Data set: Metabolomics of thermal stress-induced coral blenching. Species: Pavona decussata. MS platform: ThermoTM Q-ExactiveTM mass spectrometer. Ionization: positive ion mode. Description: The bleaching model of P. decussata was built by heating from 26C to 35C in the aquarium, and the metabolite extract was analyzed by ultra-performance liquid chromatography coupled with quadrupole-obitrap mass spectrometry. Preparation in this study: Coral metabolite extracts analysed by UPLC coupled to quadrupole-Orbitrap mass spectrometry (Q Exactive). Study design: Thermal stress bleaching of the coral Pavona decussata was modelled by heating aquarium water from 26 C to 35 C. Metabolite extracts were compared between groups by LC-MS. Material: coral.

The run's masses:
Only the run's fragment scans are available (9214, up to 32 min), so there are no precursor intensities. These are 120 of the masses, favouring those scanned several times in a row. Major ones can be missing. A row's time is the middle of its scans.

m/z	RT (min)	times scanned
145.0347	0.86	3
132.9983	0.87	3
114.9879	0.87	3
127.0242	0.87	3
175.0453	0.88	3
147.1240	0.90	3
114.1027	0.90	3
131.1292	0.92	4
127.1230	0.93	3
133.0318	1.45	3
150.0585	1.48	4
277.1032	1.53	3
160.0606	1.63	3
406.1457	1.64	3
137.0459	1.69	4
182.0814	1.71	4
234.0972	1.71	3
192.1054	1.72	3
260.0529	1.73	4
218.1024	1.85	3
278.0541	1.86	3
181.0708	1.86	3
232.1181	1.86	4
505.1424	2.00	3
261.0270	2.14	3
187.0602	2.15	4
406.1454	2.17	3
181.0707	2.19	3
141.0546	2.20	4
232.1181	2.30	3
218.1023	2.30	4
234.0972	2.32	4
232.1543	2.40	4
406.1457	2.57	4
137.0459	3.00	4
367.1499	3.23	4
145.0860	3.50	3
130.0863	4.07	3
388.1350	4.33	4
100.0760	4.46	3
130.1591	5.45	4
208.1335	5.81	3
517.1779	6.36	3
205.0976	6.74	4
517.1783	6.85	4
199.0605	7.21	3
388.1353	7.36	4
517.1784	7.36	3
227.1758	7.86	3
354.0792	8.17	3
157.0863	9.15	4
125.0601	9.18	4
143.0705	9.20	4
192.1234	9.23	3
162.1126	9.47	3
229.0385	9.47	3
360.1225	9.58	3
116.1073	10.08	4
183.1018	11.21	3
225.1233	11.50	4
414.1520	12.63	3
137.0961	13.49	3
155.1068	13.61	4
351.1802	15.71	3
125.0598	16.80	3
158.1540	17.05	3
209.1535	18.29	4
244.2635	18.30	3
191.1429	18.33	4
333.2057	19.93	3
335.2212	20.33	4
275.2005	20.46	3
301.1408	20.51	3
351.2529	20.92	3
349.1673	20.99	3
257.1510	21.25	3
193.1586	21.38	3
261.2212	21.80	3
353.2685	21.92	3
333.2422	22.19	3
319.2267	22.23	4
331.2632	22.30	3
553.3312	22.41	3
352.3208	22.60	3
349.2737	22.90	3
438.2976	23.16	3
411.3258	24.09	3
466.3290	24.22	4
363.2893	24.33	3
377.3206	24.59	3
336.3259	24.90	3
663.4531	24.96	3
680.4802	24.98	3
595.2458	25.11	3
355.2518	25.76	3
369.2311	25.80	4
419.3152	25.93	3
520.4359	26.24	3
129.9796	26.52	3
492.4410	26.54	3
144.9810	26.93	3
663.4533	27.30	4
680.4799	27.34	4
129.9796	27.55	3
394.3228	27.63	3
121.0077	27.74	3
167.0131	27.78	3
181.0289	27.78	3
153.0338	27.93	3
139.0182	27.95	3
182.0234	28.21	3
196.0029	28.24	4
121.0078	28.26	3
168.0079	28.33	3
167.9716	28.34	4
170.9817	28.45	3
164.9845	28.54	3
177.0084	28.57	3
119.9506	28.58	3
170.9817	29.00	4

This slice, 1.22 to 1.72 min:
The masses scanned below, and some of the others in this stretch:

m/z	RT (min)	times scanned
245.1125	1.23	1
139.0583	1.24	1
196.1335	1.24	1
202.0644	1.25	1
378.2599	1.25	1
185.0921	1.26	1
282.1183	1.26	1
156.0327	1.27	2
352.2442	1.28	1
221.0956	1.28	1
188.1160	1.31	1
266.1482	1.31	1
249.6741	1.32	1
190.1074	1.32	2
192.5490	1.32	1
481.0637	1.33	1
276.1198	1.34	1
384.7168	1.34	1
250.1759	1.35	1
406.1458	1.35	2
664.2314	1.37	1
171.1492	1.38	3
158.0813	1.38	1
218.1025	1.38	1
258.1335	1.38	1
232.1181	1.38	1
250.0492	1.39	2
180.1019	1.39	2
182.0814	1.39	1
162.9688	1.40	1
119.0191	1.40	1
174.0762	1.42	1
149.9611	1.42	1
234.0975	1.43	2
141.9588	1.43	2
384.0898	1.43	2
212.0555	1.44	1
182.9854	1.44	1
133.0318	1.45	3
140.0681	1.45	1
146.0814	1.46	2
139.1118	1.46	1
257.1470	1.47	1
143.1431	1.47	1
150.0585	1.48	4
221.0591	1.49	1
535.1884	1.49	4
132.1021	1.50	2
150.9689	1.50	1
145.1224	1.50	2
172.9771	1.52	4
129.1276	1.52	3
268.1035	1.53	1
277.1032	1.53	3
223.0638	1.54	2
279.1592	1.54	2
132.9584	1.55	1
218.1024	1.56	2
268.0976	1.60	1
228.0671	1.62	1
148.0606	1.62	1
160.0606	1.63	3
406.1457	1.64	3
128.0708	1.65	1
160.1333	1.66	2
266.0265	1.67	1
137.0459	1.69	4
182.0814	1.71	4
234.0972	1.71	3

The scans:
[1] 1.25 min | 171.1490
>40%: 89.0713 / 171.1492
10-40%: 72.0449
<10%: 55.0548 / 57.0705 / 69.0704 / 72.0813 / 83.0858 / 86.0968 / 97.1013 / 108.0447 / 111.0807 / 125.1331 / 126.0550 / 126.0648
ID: Tentatively 3-Cyclohexyl-1,1-dimethylurea, CN(C)C(=O)NC1CCCCC1 (C9H18N2O, [M+H]+). Confidence 0.60.
Structure candidates for C9H18N2O [M+H]+, most likely first:
- 3-Cyclohexyl-1,1-dimethylurea, CN(C)C(=O)NC1CCCCC1, p=60%
- not listed, p=40%

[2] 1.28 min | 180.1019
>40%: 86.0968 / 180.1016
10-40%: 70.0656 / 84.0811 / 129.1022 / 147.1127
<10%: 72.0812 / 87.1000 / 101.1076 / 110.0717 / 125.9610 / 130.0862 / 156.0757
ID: Fragment formulas: 84.0811 C5H10N+, 70.0656 C4H8N+. C10H14NO2+; most likely C10H13NO2 as [M+H]+. No structure assigned.

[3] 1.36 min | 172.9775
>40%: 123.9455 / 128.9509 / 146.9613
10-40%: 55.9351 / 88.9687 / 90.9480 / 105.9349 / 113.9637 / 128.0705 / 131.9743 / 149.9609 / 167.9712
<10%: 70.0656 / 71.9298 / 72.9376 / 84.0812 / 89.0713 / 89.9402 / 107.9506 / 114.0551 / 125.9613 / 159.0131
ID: Likely inorganic or metal-containing ion. Confidence 0.80.

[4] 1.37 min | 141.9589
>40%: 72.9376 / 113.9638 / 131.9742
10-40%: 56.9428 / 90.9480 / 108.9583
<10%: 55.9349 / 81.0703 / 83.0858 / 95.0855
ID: Likely inorganic or metal-containing ion. Confidence 0.80.

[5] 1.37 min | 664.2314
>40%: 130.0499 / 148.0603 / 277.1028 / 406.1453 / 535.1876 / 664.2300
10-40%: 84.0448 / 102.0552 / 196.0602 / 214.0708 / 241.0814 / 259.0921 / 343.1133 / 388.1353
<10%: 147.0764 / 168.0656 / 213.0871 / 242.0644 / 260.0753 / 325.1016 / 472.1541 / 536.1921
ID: C25H38N5O16+; most likely C25H37N5O16 as [M+H]+. No structure assigned. Confidence 0.99. Likely class: Carboxylic acids and derivatives.
Structure candidates for C25H37N5O16 [M+H]+, most likely first:
- gamma-Glu-gamma-Glu-gamma-Glu-gamma-Glu-Glu, NC(CCC(=O)NC(CCC(=O)NC(CCC(=O)NC(CCC(=O)NC(CCC(=O)O)C(=O)O)C(=O)O)C(=O)O)C(=O)O)C(=O)O, p=23%
- NC(CCC(=O)NC(CCC(=O)O)C(=O)NC(CCC(=O)NC(CCC(=O)NC(CCC(=O)O)C(=O)O)C(=O)O)C(=O)O)C(=O)O, p=6%
- NC(CCC(=O)NC(CCC(=O)NC(CCC(=O)O)C(=O)NC(CCC(=O)NC(CCC(=O)O)C(=O)O)C(=O)O)C(=O)O)C(=O)O, p=4%
- NC(CCC(=O)NC(CCC(=O)NC(CCC(=O)O)C(=O)NC(CCC(=O)O)C(=O)NC(CCC(=O)O)C(=O)O)C(=O)O)C(=O)O, p=4%
- not listed, p=63%

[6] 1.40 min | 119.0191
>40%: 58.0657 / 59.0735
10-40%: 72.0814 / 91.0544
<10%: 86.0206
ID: No annotation.

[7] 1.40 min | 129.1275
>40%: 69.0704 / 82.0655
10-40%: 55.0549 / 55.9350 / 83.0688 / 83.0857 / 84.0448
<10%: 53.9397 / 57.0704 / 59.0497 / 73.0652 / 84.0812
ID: Losses from the precursor: C2H6O to 83.0857. Fragments: 83.0857 C6H11+, 69.0704 C5H9+, 55.0549 C4H7+. C8H17O+; most likely C8H16O as [M+H]+. No structure assigned.

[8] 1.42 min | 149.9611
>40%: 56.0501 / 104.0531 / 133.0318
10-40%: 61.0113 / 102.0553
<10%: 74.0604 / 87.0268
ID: No confident match or formula.

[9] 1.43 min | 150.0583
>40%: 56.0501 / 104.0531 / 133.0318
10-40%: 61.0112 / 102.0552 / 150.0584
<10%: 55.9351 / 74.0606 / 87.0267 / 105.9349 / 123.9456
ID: Level 2: Methionine | C5H11NO2S | [M+H]+ | C(=O)(O)C(N)CCSC. Class: Carboxylic acids and derivatives.

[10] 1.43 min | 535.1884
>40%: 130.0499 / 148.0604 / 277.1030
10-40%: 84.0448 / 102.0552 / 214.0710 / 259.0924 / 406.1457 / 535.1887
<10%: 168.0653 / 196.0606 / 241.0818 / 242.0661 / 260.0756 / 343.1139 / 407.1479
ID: C20H31N4O13+; most likely C20H30N4O13 as [M+H]+. No structure assigned. Confidence 1.00. Likely class: Carboxylic acids and derivatives.
Structure candidates for C20H30N4O13 [M+H]+, most likely first:
- NC(CCC(=O)NC(CCC(=O)NC(CCC(=O)NC(CCC(=O)O)C(=O)O)C(=O)O)C(=O)O)C(=O)O (in silico), p=15%
- NC(CCC(=O)NC(CCC(=O)NC(CCC(=O)O)C(=O)NC(CCC(=O)O)C(=O)O)C(=O)O)C(=O)O, p=14%
- NC(CCC(=O)NC(CCC(=O)O)C(=O)NC(CCC(=O)NC(CCC(=O)O)C(=O)O)C(=O)O)C(=O)O, p=10%
- not listed, p=61%

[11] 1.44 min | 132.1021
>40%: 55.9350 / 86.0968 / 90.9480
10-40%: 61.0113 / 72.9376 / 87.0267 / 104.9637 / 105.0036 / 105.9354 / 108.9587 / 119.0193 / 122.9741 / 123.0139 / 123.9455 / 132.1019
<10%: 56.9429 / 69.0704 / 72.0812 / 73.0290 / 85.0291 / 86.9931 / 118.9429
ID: Losses from the precursor: CH2O2 to 86.0968. C6H14NO2+; most likely C6H13NO2 as [M+H]+. No structure assigned. Some main peaks are unassigned, so the spectrum may be mixed.

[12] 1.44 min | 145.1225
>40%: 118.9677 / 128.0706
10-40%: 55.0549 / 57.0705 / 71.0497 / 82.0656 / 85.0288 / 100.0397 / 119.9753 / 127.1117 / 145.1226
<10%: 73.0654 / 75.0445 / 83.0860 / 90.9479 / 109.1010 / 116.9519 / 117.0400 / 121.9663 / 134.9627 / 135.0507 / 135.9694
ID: Losses from the precursor: H2O to 127.1117. Assigned ions: 127.1117 C8H15O+, 71.0497 C4H7O+, 57.0705 C4H9+, 55.0549 C4H7+. C8H17O2+; most likely C8H16O2 as [M+H]+. No structure assigned. Some main peaks are unassigned, so the spectrum may be mixed.

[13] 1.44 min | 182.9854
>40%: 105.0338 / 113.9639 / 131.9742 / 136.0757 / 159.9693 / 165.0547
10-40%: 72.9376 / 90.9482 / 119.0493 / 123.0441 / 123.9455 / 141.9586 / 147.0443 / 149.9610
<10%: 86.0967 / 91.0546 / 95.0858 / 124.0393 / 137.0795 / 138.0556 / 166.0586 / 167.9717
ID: Reads as iron adduct ion (FeC5H7N2O2+). Confidence 0.77.

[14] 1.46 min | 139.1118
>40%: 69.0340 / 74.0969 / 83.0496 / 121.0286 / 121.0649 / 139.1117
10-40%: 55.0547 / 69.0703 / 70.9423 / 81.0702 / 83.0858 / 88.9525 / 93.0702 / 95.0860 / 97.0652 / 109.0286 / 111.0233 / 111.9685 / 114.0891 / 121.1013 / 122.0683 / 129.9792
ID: Losses from the precursor: H2O to 121.1013, C3H6 to 97.0652, C2H6O to 93.0702, C4H8 to 83.0496. Ion formula C9H15O+; adduct and structure open.

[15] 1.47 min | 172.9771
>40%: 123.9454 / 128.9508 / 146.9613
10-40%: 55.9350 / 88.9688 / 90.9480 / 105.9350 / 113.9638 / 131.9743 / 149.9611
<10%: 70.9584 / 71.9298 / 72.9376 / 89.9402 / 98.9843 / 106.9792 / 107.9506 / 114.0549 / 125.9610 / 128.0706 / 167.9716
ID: Likely inorganic or metal-containing ion. Confidence 0.80.

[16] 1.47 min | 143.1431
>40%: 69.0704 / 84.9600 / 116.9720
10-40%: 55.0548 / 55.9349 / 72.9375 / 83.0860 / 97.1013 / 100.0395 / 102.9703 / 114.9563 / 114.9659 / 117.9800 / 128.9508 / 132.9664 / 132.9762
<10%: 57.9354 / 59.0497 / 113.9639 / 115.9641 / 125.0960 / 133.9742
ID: Losses from the precursor: C2H6O to 97.1013. C9H19O+; most likely C9H18O as [M+H]+. No structure assigned. Some main peaks are unassigned, so the spectrum may be mixed.

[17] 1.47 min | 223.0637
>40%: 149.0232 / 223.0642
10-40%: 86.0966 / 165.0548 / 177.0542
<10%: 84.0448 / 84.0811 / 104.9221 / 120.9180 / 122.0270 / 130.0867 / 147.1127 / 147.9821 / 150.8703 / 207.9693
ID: Fragments with one fitting formula: 84.0811 C5H10N+, 84.0448 C4H6NO+.

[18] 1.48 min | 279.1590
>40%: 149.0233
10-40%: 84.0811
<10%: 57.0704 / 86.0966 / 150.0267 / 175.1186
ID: Fragments with one fitting formula: 86.0966 C5H12N+, 84.0811 C5H10N+, 57.0704 C4H9+. Often a marker: 84.0811 (lysine or pipecolate immonium); isomers are possible.

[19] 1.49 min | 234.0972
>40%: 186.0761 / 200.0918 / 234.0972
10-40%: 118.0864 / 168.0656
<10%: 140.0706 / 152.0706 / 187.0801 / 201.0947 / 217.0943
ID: C9H16NO6+; most likely C9H15NO6 as [M+H]+. No structure assigned. Confidence 0.76.

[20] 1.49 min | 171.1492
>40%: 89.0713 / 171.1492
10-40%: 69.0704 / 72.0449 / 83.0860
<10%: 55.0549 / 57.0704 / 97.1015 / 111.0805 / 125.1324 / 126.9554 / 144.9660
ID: C9H19N2O+; most likely C9H18N2O as [M+H]+. No structure assigned. Confidence 0.91.
Structure candidates for C9H18N2O [M+H]+, most likely first:
- 3-Cyclohexyl-1,1-dimethylurea, CN(C)C(=O)NC1CCCCC1, p=49%
- not listed, p=51%

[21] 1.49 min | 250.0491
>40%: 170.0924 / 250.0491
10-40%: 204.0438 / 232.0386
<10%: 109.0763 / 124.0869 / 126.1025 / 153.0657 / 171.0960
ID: C7H12N3O5S+; most likely C7H11N3O5S as [M+H]+. No structure assigned. Confidence 0.99. Likely class: Carboxylic acids and derivatives.
Structure candidates for C7H11N3O5S [M+H]+, most likely first:
- Cn1cnc(CC(NS(=O)(=O)O)C(=O)O)c1 (in silico), p=16%
- Cn1cncc1CC(NS(=O)(=O)O)C(=O)O (in silico), p=5%
- not listed, p=79%

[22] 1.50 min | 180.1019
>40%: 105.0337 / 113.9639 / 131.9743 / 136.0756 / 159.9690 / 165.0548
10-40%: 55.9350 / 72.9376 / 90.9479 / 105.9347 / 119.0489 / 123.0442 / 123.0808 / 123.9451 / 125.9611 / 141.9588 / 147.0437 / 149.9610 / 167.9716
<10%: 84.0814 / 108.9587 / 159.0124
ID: Peaks explained: 136.0756 C8H10NO+, 123.0808 C8H11O+, 123.0442 C7H7O2+, 105.0337 C7H5O+. C10H14NO2+; most likely C10H13NO2 as [M+H]+. No structure assigned. Some main peaks are unassigned, so the spectrum may be mixed.

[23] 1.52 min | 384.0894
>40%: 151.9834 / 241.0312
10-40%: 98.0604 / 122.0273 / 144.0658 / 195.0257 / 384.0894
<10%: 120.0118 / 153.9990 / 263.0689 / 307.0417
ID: C12H22N3O7S2+; most likely C12H21N3O7S2 as [M+H]+. No structure assigned. Confidence 0.99. Likely class: Carboxylic acids and derivatives.
Structure candidates for C12H21N3O7S2 [M+H]+, most likely first:
- CNC(CCC(=O)NC(CSSCC(N)C(=O)O)C(=O)O)C(=O)O (in silico), p=16%
- not listed, p=84%

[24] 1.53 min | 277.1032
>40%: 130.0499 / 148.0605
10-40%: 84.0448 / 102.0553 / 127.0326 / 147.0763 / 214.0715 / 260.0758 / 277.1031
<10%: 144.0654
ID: [M+H]+, C10H16N2O7, NC(CCC(=O)NC(CCC(=O)O)C(=O)O)C(=O)O, .gamma.-Glutamyl-L-glutamic Acid [level 2] Regioisomers cannot be ruled out by MS2. (Organic acids and derivatives > Carboxylic acids and derivatives)

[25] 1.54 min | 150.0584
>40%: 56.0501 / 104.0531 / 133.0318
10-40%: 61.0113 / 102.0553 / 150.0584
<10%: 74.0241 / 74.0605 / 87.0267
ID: Methionine, C5H11NO2S, [M+H]+, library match (level 2). SMILES CSCCC(N)C(=O)O. Class: Organic acids and derivatives / Carboxylic acids and derivatives.

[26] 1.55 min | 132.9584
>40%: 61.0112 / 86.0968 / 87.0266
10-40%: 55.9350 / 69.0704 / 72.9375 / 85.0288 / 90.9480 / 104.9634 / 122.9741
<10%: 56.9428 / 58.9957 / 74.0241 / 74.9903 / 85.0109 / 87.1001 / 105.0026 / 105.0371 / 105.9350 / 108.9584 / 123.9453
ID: Likely inorganic or metal-containing ion. A better scan would help confirm this. Confidence 0.78.

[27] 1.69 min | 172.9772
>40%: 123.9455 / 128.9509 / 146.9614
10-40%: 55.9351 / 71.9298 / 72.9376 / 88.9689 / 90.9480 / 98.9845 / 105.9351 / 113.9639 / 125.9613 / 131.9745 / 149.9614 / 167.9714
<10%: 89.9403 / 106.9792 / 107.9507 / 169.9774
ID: Likely inorganic or metal-containing ion. Confidence 0.80.

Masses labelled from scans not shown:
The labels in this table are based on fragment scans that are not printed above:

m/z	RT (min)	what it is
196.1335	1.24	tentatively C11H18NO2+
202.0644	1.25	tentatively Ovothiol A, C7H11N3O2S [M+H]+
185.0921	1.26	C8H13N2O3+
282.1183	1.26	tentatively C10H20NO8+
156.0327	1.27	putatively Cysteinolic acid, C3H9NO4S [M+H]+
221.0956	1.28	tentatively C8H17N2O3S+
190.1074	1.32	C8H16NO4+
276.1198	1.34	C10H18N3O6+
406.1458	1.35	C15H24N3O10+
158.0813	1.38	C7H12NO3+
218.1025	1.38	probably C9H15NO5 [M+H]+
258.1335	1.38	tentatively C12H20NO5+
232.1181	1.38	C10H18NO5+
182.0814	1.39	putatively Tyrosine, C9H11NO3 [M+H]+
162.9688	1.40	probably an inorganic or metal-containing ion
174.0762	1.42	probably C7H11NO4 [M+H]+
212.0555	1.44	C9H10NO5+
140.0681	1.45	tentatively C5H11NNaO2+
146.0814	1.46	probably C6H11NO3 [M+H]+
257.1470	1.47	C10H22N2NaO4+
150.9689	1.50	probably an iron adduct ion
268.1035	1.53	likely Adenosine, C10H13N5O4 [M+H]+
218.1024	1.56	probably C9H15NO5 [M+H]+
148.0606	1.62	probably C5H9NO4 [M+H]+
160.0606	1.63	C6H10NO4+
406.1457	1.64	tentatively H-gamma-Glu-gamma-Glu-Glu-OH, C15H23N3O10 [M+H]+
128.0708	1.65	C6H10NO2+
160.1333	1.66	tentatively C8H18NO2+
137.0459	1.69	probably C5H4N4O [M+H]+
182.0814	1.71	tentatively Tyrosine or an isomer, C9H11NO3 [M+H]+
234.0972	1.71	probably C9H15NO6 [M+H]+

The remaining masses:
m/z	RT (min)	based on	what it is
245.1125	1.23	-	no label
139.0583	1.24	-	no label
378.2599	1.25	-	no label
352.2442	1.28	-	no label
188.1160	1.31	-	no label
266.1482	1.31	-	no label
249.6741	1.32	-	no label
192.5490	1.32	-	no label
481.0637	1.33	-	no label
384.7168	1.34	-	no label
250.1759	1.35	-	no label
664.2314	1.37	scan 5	probably C25H37N5O16 [M+H]+
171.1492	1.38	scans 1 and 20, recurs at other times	tentatively 3-Cyclohexyl-1,1-dimethylurea, C9H18N2O [M+H]+ (perhaps background, or a peak's tail)
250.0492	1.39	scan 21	probably C7H11N3O5S [M+H]+
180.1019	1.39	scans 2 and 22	probably C10H13NO2 [M+H]+
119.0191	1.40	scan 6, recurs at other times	no label (perhaps background, or a peak's tail)
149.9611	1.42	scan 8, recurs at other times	no label (perhaps background, or a peak's tail)
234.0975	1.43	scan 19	probably C9H15NO6 [M+H]+
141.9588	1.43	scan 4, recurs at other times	probably an inorganic or metal-containing ion (perhaps background, or a peak's tail)
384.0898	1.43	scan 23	probably C12H21N3O7S2 [M+H]+
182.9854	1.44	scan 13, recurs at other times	probably an iron adduct ion (perhaps background, or a peak's tail)
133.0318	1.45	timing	probably [M+H-NH3]+ of the molecule that gives 150.0585 (putatively Methionine)
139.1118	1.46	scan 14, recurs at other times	probably C9H15O+ (perhaps background, or a peak's tail)
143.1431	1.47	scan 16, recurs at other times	probably C9H18O [M+H]+ (the spectrum may be mixed) (perhaps background, or a peak's tail)
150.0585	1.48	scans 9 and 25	putatively Methionine, C5H11NO2S [M+H]+
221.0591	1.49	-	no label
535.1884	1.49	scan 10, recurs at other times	probably C20H30N4O13 [M+H]+ (perhaps background, or a peak's tail)
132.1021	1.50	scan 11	probably C6H13NO2 [M+H]+ (the spectrum may be mixed)
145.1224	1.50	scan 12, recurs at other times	probably C8H16O2 [M+H]+ (the spectrum may be mixed) (perhaps background, or a peak's tail)
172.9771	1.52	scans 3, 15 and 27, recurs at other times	probably an inorganic or metal-containing ion (perhaps background, or a peak's tail)
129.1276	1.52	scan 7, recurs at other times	probably C8H16O [M+H]+ (perhaps background, or a peak's tail)
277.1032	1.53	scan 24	putatively .gamma.-Glutamyl-L-glutamic Acid, C10H16N2O7 [M+H]+
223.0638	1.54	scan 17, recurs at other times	no label (perhaps background, or a peak's tail)
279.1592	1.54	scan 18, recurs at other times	no label (perhaps background, or a peak's tail)
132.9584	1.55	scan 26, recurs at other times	probably an inorganic or metal-containing ion (perhaps background, or a peak's tail)
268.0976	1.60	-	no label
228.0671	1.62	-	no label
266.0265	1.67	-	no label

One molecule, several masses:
- At 1.48 min, 2 masses probably come from one molecule, putatively Methionine (C5H11NO2S): 150.0585 [M+H]+ and 133.0318 [M+H-NH3]+.